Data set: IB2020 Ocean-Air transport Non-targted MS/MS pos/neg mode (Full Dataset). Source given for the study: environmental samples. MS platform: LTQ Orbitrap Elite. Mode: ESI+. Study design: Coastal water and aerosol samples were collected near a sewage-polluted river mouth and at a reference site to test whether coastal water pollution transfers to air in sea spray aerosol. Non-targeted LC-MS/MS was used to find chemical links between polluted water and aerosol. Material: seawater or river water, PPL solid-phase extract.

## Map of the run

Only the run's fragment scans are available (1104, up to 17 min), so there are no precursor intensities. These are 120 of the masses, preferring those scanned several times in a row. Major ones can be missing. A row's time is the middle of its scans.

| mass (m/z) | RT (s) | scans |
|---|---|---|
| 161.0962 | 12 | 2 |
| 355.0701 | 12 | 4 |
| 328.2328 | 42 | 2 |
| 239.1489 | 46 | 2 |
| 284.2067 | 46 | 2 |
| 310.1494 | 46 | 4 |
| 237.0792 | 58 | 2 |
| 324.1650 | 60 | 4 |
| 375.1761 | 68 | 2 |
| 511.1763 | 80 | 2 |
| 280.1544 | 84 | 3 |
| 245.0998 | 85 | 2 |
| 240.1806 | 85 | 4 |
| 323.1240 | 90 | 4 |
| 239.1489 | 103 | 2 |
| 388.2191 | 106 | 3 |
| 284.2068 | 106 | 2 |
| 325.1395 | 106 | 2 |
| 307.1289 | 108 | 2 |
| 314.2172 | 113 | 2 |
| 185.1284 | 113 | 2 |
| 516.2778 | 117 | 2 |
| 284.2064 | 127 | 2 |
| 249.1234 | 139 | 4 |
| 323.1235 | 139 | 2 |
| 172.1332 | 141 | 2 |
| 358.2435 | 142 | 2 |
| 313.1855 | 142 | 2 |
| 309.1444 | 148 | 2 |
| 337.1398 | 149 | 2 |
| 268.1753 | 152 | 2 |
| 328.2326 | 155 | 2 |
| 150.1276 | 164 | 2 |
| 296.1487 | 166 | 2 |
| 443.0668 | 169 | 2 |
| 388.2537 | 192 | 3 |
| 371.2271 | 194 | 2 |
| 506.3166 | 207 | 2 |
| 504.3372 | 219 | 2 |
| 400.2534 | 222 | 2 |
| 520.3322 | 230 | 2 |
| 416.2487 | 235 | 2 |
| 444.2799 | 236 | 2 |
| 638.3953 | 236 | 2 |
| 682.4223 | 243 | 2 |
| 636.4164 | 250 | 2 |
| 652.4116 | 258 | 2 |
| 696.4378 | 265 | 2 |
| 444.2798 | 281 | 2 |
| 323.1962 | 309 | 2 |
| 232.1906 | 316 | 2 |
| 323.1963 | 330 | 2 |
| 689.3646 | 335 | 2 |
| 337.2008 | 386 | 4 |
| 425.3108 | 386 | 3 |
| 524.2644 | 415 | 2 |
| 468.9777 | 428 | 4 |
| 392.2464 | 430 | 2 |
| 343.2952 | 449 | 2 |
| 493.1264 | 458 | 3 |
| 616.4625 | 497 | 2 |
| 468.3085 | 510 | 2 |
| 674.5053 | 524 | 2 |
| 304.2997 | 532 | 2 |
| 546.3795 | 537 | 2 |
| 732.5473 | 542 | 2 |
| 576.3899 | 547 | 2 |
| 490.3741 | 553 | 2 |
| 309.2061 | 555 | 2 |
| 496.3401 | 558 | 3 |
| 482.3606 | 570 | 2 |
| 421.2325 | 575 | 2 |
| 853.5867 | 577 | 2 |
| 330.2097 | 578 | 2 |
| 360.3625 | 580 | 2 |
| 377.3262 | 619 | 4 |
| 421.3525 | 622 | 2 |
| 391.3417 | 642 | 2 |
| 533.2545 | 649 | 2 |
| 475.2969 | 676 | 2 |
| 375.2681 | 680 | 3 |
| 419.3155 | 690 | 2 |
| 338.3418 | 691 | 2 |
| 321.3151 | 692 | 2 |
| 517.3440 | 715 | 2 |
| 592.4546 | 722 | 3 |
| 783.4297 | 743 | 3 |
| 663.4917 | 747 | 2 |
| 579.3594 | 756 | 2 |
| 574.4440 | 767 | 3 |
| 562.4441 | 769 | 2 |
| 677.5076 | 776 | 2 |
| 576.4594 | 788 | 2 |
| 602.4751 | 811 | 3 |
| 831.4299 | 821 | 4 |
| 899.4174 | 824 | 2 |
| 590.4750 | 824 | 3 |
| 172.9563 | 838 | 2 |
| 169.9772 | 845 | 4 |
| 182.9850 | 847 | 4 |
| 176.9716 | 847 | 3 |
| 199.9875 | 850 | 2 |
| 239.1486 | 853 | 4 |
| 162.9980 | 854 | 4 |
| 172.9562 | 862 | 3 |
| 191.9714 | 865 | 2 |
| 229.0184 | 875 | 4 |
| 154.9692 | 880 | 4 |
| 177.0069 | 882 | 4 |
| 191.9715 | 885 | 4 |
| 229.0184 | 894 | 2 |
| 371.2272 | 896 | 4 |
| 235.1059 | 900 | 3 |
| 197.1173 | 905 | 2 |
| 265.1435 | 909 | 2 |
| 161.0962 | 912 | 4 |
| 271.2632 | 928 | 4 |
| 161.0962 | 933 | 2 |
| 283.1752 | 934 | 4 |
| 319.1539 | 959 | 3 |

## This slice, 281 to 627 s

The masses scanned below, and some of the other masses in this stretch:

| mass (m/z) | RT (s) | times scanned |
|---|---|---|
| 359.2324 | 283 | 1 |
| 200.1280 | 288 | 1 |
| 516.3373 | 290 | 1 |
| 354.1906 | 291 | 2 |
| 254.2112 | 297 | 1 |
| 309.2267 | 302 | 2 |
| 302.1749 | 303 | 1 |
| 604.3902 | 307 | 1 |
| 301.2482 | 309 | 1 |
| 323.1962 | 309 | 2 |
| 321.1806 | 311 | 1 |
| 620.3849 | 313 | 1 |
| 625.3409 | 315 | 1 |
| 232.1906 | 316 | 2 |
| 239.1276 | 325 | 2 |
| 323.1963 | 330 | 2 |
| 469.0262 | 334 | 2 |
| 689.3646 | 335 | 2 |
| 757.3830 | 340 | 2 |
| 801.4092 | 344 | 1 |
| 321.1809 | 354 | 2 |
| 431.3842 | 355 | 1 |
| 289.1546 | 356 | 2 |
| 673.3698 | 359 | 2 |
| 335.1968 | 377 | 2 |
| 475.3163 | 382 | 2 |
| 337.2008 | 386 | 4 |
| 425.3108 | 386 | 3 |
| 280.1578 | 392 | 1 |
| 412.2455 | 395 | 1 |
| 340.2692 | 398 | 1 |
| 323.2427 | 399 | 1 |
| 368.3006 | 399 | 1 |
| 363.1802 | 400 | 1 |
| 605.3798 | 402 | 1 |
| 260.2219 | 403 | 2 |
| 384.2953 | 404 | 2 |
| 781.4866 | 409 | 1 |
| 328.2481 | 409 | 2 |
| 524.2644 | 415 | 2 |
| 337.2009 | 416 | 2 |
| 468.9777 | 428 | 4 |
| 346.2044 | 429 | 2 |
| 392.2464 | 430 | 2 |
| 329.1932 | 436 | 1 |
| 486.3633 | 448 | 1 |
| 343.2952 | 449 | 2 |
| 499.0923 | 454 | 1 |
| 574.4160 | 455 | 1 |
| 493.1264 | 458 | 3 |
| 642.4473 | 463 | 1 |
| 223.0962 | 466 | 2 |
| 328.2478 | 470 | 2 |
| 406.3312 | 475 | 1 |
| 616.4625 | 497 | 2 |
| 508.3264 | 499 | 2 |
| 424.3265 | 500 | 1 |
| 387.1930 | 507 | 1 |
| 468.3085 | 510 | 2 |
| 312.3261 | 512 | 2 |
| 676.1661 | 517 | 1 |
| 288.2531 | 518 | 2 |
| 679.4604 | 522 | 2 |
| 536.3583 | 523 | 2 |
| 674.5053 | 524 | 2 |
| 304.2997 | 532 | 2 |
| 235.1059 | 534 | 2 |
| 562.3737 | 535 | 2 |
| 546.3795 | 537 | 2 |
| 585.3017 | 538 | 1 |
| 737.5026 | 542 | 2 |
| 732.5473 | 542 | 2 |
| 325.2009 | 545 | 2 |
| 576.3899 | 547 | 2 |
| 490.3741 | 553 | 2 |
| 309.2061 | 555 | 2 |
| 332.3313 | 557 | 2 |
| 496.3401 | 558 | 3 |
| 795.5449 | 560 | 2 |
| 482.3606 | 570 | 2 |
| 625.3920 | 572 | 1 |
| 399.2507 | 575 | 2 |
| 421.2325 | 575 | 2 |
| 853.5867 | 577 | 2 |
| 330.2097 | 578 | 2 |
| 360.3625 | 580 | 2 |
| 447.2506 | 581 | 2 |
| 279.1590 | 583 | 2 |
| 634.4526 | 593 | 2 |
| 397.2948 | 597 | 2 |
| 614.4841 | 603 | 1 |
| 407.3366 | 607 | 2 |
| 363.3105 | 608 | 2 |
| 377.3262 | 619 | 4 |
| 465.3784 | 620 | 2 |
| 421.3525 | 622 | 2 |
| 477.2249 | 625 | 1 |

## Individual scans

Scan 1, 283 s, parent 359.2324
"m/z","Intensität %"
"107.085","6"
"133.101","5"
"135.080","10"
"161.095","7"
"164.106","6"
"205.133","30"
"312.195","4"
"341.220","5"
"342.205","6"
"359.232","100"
The ion is C21H31N2O3+. (p = 0.93).
Fragment ions: 107.085 C8H11+; 133.101 C10H13+; 135.080 C9H11O+; 161.095 C11H13O+; 164.106 C10H14NO+; 205.133 C12H17N2O+; 312.195 C20H26NO2+ (loss of CH5NO); 341.220 C21H29N2O2+ (loss of H2O); 342.205 C21H28NO3+ (loss of NH3); 359.232 C21H31N2O3+ (precursor)

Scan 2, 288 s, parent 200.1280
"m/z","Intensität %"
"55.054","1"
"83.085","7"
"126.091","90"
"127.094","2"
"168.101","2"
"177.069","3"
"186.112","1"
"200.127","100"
The ion is C10H18NO3+. (p = 1.00).
Fragment ions: 83.085 C6H11+; 126.091 C7H12NO+ (loss of C3H6O2); 200.127 C10H18NO3+ (precursor)

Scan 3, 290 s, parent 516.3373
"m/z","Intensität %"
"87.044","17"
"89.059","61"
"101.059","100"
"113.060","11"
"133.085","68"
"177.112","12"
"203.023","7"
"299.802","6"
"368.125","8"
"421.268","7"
Best ion formula, uncertain: C23H50NO11+. (p = 0.51).
Fragment ions: 87.044 C4H7O2+; 89.059 C4H9O2+; 101.059 C5H9O2+; 113.060 C6H9O2+; 133.085 C6H13O3+; 177.112 C8H17O4+

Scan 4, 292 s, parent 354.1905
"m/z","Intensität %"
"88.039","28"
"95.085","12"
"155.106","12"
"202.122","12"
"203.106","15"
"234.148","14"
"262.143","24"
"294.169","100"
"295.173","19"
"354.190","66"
Likely formula C18H27NO6 ([M+H]+, ion C18H28NO6+). (p = 0.95).
Candidates for C18H27NO6 [M+H]+, with the chance of each: COC(=O)CC1C(C(C)=CC=CC(C)C(=O)OC)CNC1C(=O)OC (in silico) (14%); other (86%)
Fragment ions: 88.039 C3H6NO2+; 95.085 C7H11+; 155.106 C9H15O2+; 202.122 C13H16NO+; 203.106 C13H15O2+; 234.148 C14H20NO2+; 262.143 C15H20NO3+ (loss of C3H8O3); 294.169 C16H24NO4+ (loss of C2H4O2); 354.190 C18H28NO6+ (precursor)

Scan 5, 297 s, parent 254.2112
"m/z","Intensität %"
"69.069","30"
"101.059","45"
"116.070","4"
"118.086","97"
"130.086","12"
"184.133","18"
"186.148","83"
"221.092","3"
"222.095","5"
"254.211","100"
Best ion formula, uncertain: C15H28NO2+. (p = 0.83).
Fragment ions: 69.069 C5H9+; 101.059 C5H9O2+; 116.070 C5H10NO2+; 118.086 C5H12NO2+; 130.086 C6H12NO2+; 184.133 C10H18NO2+ (loss of C5H10); 186.148 C10H20NO2+ (loss of C5H8); 254.211 C15H28NO2+ (precursor)

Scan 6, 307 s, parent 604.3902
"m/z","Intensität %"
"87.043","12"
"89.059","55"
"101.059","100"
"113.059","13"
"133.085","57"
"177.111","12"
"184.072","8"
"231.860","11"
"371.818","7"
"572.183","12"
Best ion formula, uncertain: C27H58NO13+. (p = 0.76).
Fragment ions: 87.043 C4H7O2+; 89.059 C4H9O2+; 101.059 C5H9O2+; 113.059 C6H9O2+; 133.085 C6H13O3+; 177.111 C8H17O4+

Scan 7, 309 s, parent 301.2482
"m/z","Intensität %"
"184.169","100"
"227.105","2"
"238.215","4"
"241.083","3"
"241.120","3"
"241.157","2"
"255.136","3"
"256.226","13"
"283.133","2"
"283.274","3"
Best ion formula, uncertain: C16H33N2O3+. (p = 0.78).
Fragment ions: 184.169 C11H22NO+; 238.215 C15H28NO+ (loss of CH5NO2); 256.226 C15H30NO2+ (loss of CH3NO)

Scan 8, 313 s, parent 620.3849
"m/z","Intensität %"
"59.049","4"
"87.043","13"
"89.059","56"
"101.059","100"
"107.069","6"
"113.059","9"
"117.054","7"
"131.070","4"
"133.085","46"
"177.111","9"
[M+NH4]+ of C27H54O14; best candidate, uncertain: CCOC(=O)CCOCCOCCOCCOCCOCCOCCOCCOCCOCCOCCOCCO. (p = 0.52).
Candidates for C27H54O14 [M+NH4]+, with the chance of each: CCOC(=O)CCOCCOCCOCCOCCOCCOCCOCCOCCOCCOCCOCCO (52%); CCC(=O)OCCOCCOCCOCCOCCOCCOCCOCCOCCOCCOCCOCCO (in silico) (3%); other (45%)
Fragment ions: 87.043 C4H7O2+; 89.059 C4H9O2+; 101.059 C5H9O2+; 107.069 C4H11O3+; 113.059 C6H9O2+; 117.054 C5H9O3+; 131.070 C6H11O3+; 133.085 C6H13O3+; 177.111 C8H17O4+

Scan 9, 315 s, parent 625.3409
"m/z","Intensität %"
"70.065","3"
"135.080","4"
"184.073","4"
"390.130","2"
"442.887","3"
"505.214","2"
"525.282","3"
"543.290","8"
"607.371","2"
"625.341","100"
Elutes with scan 8, and together they fit one molecule, C27H54O14, as [M+NH4]+ there and [M+Na]+ here. Going by this scan only: Fragments with one fitting formula: 135.080 C9H11O+, 70.065 C4H8N+. Often a marker: 70.065 (proline immonium); isomers are possible.

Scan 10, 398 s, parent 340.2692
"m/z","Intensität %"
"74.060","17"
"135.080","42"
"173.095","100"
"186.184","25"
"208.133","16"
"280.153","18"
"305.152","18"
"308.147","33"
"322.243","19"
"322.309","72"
Fragments with one fitting formula: 135.080 C9H11O+, 74.060 C3H8NO+.

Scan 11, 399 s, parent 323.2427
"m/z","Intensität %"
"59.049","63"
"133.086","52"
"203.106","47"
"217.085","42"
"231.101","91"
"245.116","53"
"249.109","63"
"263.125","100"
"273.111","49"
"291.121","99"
Fragments with one fitting formula: 133.086 C6H13O3+, 59.049 C3H7O+. Often a marker: 133.086 (polyethylene glycol unit); isomers are possible.

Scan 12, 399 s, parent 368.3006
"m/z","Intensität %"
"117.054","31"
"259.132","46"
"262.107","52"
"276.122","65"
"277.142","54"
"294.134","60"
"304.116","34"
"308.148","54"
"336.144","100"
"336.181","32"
Fragments with one fitting formula: 117.054 C5H9O3+.

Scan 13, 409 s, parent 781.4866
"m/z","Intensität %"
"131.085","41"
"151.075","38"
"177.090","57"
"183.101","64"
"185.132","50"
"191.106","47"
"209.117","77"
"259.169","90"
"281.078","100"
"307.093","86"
Fragments with one fitting formula: 151.075 C9H11O2+, 131.085 C10H11+.

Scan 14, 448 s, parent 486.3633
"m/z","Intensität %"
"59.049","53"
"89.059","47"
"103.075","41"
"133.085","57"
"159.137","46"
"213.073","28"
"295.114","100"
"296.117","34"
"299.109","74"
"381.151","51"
The ion is C23H52NO9+. A better scan would help confirm this.

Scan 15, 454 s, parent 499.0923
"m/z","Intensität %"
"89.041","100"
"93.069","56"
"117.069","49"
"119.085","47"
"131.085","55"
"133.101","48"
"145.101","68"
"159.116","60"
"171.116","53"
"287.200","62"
Fragments with one fitting formula: 171.116 C13H15+, 159.116 C12H15+, 145.101 C11H13+, 133.101 C10H13+, 131.085 C10H11+, 119.085 C9H11+, 117.069 C9H9+, 93.069 C7H9+.

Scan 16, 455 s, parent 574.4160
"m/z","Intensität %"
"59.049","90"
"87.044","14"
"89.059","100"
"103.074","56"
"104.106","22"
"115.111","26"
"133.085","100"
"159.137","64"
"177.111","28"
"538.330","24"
Best ion formula, uncertain: C27H60NO11+. The call may need more than this one scan. (p = 0.78).
Fragment ions: 59.049 C3H7O+; 87.044 C4H7O2+; 89.059 C4H9O2+; 103.074 C5H11O2+; 115.111 C7H15O+; 133.085 C6H13O3+; 159.137 C9H19O2+; 177.111 C8H17O4+

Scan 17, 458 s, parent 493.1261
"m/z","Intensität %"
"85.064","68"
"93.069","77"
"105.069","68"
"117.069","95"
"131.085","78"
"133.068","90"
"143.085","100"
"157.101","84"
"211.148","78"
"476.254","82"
Fragments with one fitting formula: 157.101 C12H13+, 143.085 C11H11+, 131.085 C10H11+, 117.069 C9H9+, 105.069 C8H9+, 93.069 C7H9+, 85.064 C5H9O+.

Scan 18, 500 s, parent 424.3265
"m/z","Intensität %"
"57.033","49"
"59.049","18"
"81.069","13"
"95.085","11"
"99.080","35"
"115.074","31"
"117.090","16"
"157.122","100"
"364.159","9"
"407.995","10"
[M+NH4]+ of C21H42O7; best candidate, uncertain: C=CCOCC(C)OCC(C)OCC(C)OCC(C)OCC(C)OCC(C)O. (p = 0.58).
Candidates for C21H42O7 [M+NH4]+, with the chance of each: C=CCOCC(C)OCC(C)OCC(C)OCC(C)OCC(C)OCC(C)O (58%); C=CCOC(C)COC(C)COC(C)COC(C)COC(C)COC(C)CO (in silico) (3%); other (39%)
Fragment ions: 57.033 C3H5O+; 59.049 C3H7O+; 81.069 C6H9+; 95.085 C7H11+; 99.080 C6H11O+; 115.074 C6H11O2+; 117.090 C6H13O2+; 157.122 C9H17O2+

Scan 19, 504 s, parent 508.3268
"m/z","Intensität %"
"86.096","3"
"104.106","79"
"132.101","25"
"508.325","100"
Likely CCC=CCC=CCC=CCC=CCC=CCC(=O)OCC(O)COC(OCC[N+](C)(C)C)C(=O)[O-] or a close isomer (C28H45NO7, [M+H]+). (p = 0.71).
Fragment ions: 104.106 C5H14NO+; 132.101 C6H14NO2+; 508.325 C28H46NO7+ (precursor)

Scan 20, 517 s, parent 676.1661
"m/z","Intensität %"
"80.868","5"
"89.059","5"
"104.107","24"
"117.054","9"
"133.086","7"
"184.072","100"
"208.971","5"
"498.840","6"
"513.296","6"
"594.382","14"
Fragments with one fitting formula: 117.054 C5H9O3+, 104.107 C5H14NO+, 89.059 C4H9O2+. Often a marker: 104.107 (choline); isomers are possible.

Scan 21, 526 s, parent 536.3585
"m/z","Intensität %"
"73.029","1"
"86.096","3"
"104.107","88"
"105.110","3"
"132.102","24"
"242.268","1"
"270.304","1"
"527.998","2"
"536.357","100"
Tentatively LDGCC 20:5, CCC=CCC=CCC=CCC=CCC=CCCCC(=O)OCC(O)COC(OCC[N+](C)(C)C)C(=O)[O-] or a related isomer (C30H49NO7, [M+H]+). A better scan would help confirm this. (p = 0.52).
Fragment ions: 104.107 C5H14NO+; 132.102 C6H14NO2+; 536.357 C30H50NO7+ (precursor)

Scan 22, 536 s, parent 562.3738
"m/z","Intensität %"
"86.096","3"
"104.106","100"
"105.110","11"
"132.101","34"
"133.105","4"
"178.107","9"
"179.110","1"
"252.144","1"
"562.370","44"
Likely LDGCC 22:6, CCC=CCC=CCC=CCC=CCC=CCC=CCCC(=O)OCC(O)COC(OCC[N+](C)(C)C)C(=O)[O-] or a close isomer (C32H51NO7, [M+H]+). (p = 0.80).
Fragment ions: 104.106 C5H14NO+; 132.101 C6H14NO2+; 178.107 C7H16NO4+; 562.370 C32H52NO7+ (precursor)

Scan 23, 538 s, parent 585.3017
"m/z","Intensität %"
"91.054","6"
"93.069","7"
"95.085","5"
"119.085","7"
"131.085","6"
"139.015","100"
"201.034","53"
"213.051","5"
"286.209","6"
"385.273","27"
Fragments with one fitting formula: 131.085 C10H11+, 119.085 C9H11+, 93.069 C7H9+, 91.054 C7H7+.

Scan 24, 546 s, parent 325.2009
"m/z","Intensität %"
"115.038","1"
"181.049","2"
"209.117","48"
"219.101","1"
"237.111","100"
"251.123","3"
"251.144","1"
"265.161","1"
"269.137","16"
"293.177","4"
Best ion formula, uncertain: C18H29O5+. A better scan would help confirm this. (p = 0.75).
Candidates for C18H28O5 [M+H]+, with the chance of each: CC(=O)OCC12C(OC(C)=O)CCC(C)(C)C1CCCC21CO1 (9%); Hymeglusin, CC(=CC(=O)O)C=C(C)CC(C)CCCCC1OC(=O)C1CO (5%); other (86%)
Fragment ions: 209.117 C12H17O3+; 237.111 C13H17O4+ (loss of C5H12O); 269.137 C14H21O5+ (loss of C4H8)

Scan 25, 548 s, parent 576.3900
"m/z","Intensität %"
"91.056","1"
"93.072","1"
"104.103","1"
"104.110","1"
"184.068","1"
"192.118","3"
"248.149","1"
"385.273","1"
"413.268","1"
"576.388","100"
Best ion formula, uncertain: C33H54NO7+. A better scan would help confirm this.

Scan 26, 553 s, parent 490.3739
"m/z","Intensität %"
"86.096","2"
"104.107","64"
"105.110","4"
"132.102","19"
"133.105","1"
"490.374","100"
Likely LDGCC 16:0, CCCCCCCCCCCCCCCC(=O)OCC(O)COC(OCC[N+](C)(C)C)C(=O)[O-] or a close isomer (C26H51NO7, [M+H]+). (p = 0.84).
Fragment ions: 104.107 C5H14NO+; 132.102 C6H14NO2+; 490.374 C26H52NO7+ (precursor)

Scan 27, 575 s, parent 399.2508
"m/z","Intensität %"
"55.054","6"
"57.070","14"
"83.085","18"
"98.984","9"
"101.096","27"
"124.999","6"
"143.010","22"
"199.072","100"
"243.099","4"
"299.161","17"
[M+H]+ of Tri(butoxyethyl)phosphate (C18H39O7P); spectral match. O(CCCC)CCOP(=O)(OCCOCCCC)OCCOCCCC.
Fragment ions: 57.070 C4H9+; 83.085 C6H11+; 98.984 H4O4P+; 101.096 C6H13O+; 124.999 C2H6O4P+; 143.010 C2H8O5P+; 199.072 C6H16O5P+; 243.099 C8H20O6P+; 299.161 C12H28O6P+

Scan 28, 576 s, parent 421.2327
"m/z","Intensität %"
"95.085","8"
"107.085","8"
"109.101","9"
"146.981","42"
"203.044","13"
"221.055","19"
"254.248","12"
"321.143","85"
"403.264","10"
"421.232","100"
Comes out with scan 27, and the two masses fit one molecule, C18H39O7P, as [M+H]+ there and [M+Na]+ here. Likely Tri(butoxyethyl)phosphate, CCCCOCCOP(=O)(OCCOCCCC)OCCOCCCC (C18H39O7P, [M+Na]+). (p = 0.77).
Candidates for C18H39O7P [M+Na]+, with the chance of each: Tri(butoxyethyl)phosphate, CCCCOCCOP(=O)(OCCOCCCC)OCCOCCCC (77%); tris[2-(2-methylpropoxy)ethyl] phosphate, CC(C)COCCOP(=O)(OCCOCC(C)C)OCCOCC(C)C (4%); tris(6-hydroxyhexyl) phosphate, O=P(OCCCCCCO)(OCCCCCCO)OCCCCCCO (4%); other (15%)
Fragment ions: 95.085 C7H11+; 107.085 C8H11+; 109.101 C8H13+; 146.981 C2H5NaO4P+; 203.044 C6H13NaO4P+; 221.055 C6H15NaO5P+; 321.143 C12H27NaO6P+; 421.232 C18H39NaO7P+ (precursor)

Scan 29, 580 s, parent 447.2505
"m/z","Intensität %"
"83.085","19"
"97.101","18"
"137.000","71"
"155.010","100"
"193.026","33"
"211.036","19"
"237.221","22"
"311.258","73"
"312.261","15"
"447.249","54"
Best ion formula, uncertain: C22H40O7P+. (p = 0.78). Likely class: Glycerophospholipids.
Fragment ions: 83.085 C6H11+; 97.101 C7H13+; 137.000 C3H6O4P+; 155.010 C3H8O5P+; 193.026 C6H10O5P+; 211.036 C6H12O6P+; 237.221 C16H29O+; 311.258 C19H35O3+; 447.249 C22H40O7P+ (precursor)

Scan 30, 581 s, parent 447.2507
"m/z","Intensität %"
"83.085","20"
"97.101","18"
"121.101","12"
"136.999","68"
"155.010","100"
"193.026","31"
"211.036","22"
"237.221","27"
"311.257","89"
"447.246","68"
Fragments with one fitting formula: 121.101 C9H13+, 97.101 C7H13+, 83.085 C6H11+. Candidate ion formulas, none certain: C22H40O7P+ 0.34.

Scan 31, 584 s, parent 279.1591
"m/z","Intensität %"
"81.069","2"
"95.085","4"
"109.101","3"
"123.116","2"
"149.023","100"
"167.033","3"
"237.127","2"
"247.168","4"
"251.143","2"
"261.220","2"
Likely formula C16H22O4 ([M+H]+, ion C16H23O4+). (p = 0.97). Likely class: Benzene and substituted derivatives.
Fragment ions: 149.023 C8H5O3+

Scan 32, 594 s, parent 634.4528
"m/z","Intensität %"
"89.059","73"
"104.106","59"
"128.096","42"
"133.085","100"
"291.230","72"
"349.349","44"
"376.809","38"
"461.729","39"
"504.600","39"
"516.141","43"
The ion is C33H64NO10+.

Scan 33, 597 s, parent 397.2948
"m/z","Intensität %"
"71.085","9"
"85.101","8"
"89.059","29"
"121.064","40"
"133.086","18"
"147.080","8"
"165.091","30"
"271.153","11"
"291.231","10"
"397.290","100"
Candidate ion formulas, none certain: C23H41O5+ 0.87. The first would be C23H40O5 as [M+H]+. If C23H41O5+: peaks explained: 291.231 C19H31O2+, 271.153 C14H23O5+, 165.091 C10H13O2+, 147.080 C10H11O+, 121.064 C8H9O+, 85.101 C6H13+, 71.085 C5H11+.

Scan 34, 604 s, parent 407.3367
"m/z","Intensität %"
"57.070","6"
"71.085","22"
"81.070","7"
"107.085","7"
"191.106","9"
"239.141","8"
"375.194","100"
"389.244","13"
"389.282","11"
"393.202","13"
The ion is C22H47O6+. A better scan would help confirm this.

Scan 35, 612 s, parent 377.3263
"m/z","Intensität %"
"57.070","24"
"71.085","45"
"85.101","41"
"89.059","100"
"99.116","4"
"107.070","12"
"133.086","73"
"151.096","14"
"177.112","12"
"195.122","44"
Tentatively 2-[2-[2-(2-tridecoxyethoxy)ethoxy]ethoxy]ethanol, CCCCCCCCCCCCCOCCOCCOCCOCCO or a related isomer (C21H44O5, [M+H]+). (p = 0.58).
Fragment ions: 57.070 C4H9+; 71.085 C5H11+; 85.101 C6H13+; 99.116 C7H15+; 107.070 C4H11O3+; 151.096 C6H15O4+; 195.122 C8H19O5+

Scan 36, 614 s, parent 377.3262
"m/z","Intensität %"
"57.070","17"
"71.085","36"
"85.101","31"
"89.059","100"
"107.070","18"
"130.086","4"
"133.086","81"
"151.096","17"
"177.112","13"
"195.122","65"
Tentatively 2-[2-[2-(2-tridecoxyethoxy)ethoxy]ethoxy]ethanol, CCCCCCCCCCCCCOCCOCCOCCOCCO or a related isomer (C21H44O5, [M+H]+). (p = 0.58).
Fragment ions: 57.070 C4H9+; 71.085 C5H11+; 85.101 C6H13+; 107.070 C4H11O3+; 151.096 C6H15O4+; 195.122 C8H19O5+

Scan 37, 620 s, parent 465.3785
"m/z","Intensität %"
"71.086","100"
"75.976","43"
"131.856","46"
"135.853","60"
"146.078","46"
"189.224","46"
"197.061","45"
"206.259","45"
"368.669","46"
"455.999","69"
Best ion formula, uncertain: C25H53O7+. A better scan would help confirm this.

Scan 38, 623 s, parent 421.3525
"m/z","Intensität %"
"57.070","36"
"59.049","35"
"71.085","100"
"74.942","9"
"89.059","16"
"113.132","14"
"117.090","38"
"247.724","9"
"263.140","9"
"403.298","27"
Likely formula C23H48O6 ([M+H]+, ion C23H49O6+). A better scan would help confirm this. (p = 0.92).
Candidates for C23H48O6 [M+H]+, with the chance of each: 2-[2-[2-[2-(2-tridecoxyethoxy)ethoxy]ethoxy]ethoxy]ethanol, CCCCCCCCCCCCCOCCOCCOCCOCCOCCO (43%); other (57%)
Fragment ions: 57.070 C4H9+; 59.049 C3H7O+; 71.085 C5H11+; 113.132 C8H17+; 117.090 C6H13O2+

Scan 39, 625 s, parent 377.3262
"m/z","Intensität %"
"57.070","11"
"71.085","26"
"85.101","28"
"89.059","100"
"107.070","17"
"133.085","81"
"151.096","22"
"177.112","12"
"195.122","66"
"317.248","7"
Tentatively 2-[2-[2-(2-tridecoxyethoxy)ethoxy]ethoxy]ethanol, CCCCCCCCCCCCCOCCOCCOCCOCCO or a related isomer (C21H44O5, [M+H]+). (p = 0.58). Likely class: Organooxygen compounds.
Fragment ions: 57.070 C4H9+; 71.085 C5H11+; 85.101 C6H13+; 107.070 C4H11O3+; 151.096 C6H15O4+; 195.122 C8H19O5+

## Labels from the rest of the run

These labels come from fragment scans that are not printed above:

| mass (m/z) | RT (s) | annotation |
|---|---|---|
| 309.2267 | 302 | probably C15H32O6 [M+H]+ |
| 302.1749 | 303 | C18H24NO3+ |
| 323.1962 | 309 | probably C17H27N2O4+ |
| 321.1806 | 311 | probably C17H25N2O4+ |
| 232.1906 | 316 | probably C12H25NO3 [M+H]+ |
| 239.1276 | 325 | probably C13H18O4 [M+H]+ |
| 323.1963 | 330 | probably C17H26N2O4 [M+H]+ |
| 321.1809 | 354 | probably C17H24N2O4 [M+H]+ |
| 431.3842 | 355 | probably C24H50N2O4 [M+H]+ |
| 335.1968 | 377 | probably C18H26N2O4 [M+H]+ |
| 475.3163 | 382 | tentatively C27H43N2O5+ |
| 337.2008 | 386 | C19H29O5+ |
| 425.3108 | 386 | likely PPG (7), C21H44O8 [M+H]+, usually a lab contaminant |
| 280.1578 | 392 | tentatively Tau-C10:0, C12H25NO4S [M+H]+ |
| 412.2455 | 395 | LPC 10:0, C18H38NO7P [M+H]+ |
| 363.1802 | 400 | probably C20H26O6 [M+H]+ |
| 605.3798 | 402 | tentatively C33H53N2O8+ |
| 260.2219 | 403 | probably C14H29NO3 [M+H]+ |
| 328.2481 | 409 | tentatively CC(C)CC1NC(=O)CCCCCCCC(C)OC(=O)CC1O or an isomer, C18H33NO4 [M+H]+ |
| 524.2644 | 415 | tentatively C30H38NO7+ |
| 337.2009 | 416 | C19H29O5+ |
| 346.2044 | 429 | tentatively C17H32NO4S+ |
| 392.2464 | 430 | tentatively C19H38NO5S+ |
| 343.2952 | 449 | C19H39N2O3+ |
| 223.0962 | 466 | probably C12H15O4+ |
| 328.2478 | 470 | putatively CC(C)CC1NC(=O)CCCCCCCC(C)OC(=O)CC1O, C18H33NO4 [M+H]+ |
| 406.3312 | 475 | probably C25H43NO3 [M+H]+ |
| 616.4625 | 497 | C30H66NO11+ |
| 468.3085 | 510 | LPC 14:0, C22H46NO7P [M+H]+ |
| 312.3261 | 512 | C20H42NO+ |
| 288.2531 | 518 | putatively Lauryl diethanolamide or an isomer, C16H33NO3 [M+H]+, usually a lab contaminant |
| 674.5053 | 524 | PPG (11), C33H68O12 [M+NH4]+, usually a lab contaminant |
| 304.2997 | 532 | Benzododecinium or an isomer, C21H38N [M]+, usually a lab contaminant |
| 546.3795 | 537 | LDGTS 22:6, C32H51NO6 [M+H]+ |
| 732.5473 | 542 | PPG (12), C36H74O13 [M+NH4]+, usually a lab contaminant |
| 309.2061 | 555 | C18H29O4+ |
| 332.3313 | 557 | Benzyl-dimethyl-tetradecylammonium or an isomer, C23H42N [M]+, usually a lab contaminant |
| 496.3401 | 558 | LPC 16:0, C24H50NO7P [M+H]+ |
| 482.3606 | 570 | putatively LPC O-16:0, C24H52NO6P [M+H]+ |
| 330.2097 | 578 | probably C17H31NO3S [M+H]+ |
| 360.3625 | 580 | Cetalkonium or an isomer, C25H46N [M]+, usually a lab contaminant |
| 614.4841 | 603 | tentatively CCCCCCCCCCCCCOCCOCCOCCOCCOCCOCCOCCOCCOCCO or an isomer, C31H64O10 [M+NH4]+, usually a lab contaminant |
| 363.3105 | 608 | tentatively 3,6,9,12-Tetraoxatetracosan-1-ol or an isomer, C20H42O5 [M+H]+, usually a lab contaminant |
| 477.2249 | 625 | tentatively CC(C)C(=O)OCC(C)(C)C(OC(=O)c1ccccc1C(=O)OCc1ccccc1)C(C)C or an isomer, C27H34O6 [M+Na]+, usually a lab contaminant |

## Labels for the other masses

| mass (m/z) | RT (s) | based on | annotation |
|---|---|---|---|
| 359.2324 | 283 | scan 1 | C21H31N2O3+ |
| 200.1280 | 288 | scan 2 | C10H18NO3+ |
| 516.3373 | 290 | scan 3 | tentatively C23H50NO11+ |
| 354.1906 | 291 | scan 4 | probably C18H27NO6 [M+H]+ |
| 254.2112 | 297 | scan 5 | tentatively C15H28NO2+ |
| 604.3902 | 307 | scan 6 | tentatively C27H58NO13+ |
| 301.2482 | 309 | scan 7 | tentatively C16H33N2O3+ |
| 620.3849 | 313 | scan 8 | tentatively CCOC(=O)CCOCCOCCOCCOCCOCCOCCOCCOCCOCCOCCOCCO, C27H54O14 [M+NH4]+, usually a lab contaminant |
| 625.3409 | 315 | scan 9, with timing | probably [M+Na]+ of the molecule that gives 620.3849 (tentatively CCOC(=O)CCOCCOCCOCCOCCOCCOCCOCCOCCOCCOCCOCCO), usually a lab contaminant |
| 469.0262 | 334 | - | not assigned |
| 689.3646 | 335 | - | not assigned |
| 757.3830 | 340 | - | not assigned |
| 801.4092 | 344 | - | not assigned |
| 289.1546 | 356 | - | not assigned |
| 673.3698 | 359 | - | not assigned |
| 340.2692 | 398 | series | probably an ethoxylated polymer, one of a series 44.026 Da apart in neutral mass |
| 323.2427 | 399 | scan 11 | not assigned |
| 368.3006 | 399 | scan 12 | not assigned |
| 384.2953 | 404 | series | probably an ethoxylated polymer, one of a series 44.026 Da apart in neutral mass |
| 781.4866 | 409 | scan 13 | not assigned |
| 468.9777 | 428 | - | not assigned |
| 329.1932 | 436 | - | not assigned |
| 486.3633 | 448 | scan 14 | probably C23H52NO9+, in a PEG-type series, so probably a contaminant |
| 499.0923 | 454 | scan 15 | not assigned |
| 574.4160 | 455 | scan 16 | tentatively C27H60NO11+, in a PEG-type series, so probably a contaminant |
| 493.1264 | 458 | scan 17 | not assigned |
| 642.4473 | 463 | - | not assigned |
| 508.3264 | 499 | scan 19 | likely CCC=CCC=CCC=CCC=CCC=CCC(=O)OCC(O)COC(OCC[N+](C)(C)C)C(=O)[O-] or an isomer, C28H45NO7 [M+H]+ |
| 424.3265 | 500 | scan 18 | tentatively C=CCOCC(C)OCC(C)OCC(C)OCC(C)OCC(C)OCC(C)O, C21H42O7 [M+NH4]+, usually a lab contaminant |
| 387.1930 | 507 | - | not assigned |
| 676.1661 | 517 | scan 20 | not assigned |
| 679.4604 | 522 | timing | probably [M+Na]+ of the molecule that gives 674.5053 (PPG (11)), usually a lab contaminant |
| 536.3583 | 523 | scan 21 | tentatively LDGCC 20:5 or an isomer, C30H49NO7 [M+H]+ |
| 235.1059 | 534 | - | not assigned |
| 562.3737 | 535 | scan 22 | likely LDGCC 22:6 or an isomer, C32H51NO7 [M+H]+ |
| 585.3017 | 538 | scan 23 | not assigned |
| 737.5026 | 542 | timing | probably [M+Na]+ of the molecule that gives 732.5473 (PPG (12)), usually a lab contaminant |
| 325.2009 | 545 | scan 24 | tentatively C18H29O5+ |
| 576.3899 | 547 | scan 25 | tentatively C33H54NO7+ |
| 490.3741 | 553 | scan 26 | likely LDGCC 16:0 or an isomer, C26H51NO7 [M+H]+ |
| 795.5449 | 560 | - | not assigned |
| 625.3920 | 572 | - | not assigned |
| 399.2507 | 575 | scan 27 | putatively Tri(butoxyethyl)phosphate, C18H39O7P [M+H]+, usually a lab contaminant |
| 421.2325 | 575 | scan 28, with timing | probably [M+Na]+ of the molecule that gives 399.2507 (putatively Tri(butoxyethyl)phosphate), usually a lab contaminant |
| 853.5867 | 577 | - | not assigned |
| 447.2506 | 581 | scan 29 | tentatively C22H40O7P+ |
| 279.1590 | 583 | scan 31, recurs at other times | probably C16H22O4 [M+H]+ (perhaps background, or a peak's tail) |
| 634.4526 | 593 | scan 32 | probably C33H64NO10+ |
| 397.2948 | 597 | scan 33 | not assigned |
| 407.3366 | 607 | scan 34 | probably C22H47O6+ |
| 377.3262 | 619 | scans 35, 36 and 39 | tentatively 2-[2-[2-(2-tridecoxyethoxy)ethoxy]ethoxy]ethanol or an isomer, C21H44O5 [M+H]+, usually a lab contaminant |
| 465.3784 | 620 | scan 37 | tentatively C25H53O7+ |
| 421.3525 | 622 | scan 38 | probably C23H48O6 [M+H]+ |

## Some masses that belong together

- At 313 s, 2 masses probably come from one molecule, tentatively CCOC(=O)CCOCCOCCOCCOCCOCCOCCOCCOCCOCCOCCOCCO (C27H54O14), usually a lab contaminant: 620.3849 [M+NH4]+ and 625.3409 [M+Na]+.
- At 524 s, 2 masses probably come from one molecule, PPG (11) (C33H68O12), usually a lab contaminant: 674.5053 [M+NH4]+ and 679.4604 [M+Na]+.
- At 542 s, 2 masses probably come from one molecule, PPG (12) (C36H74O13), usually a lab contaminant: 732.5473 [M+NH4]+ and 737.5026 [M+Na]+.
- At 575 s, 2 masses probably come from one molecule, putatively Tri(butoxyethyl)phosphate (C18H39O7P), usually a lab contaminant: 399.2507 [M+H]+ and 421.2325 [M+Na]+.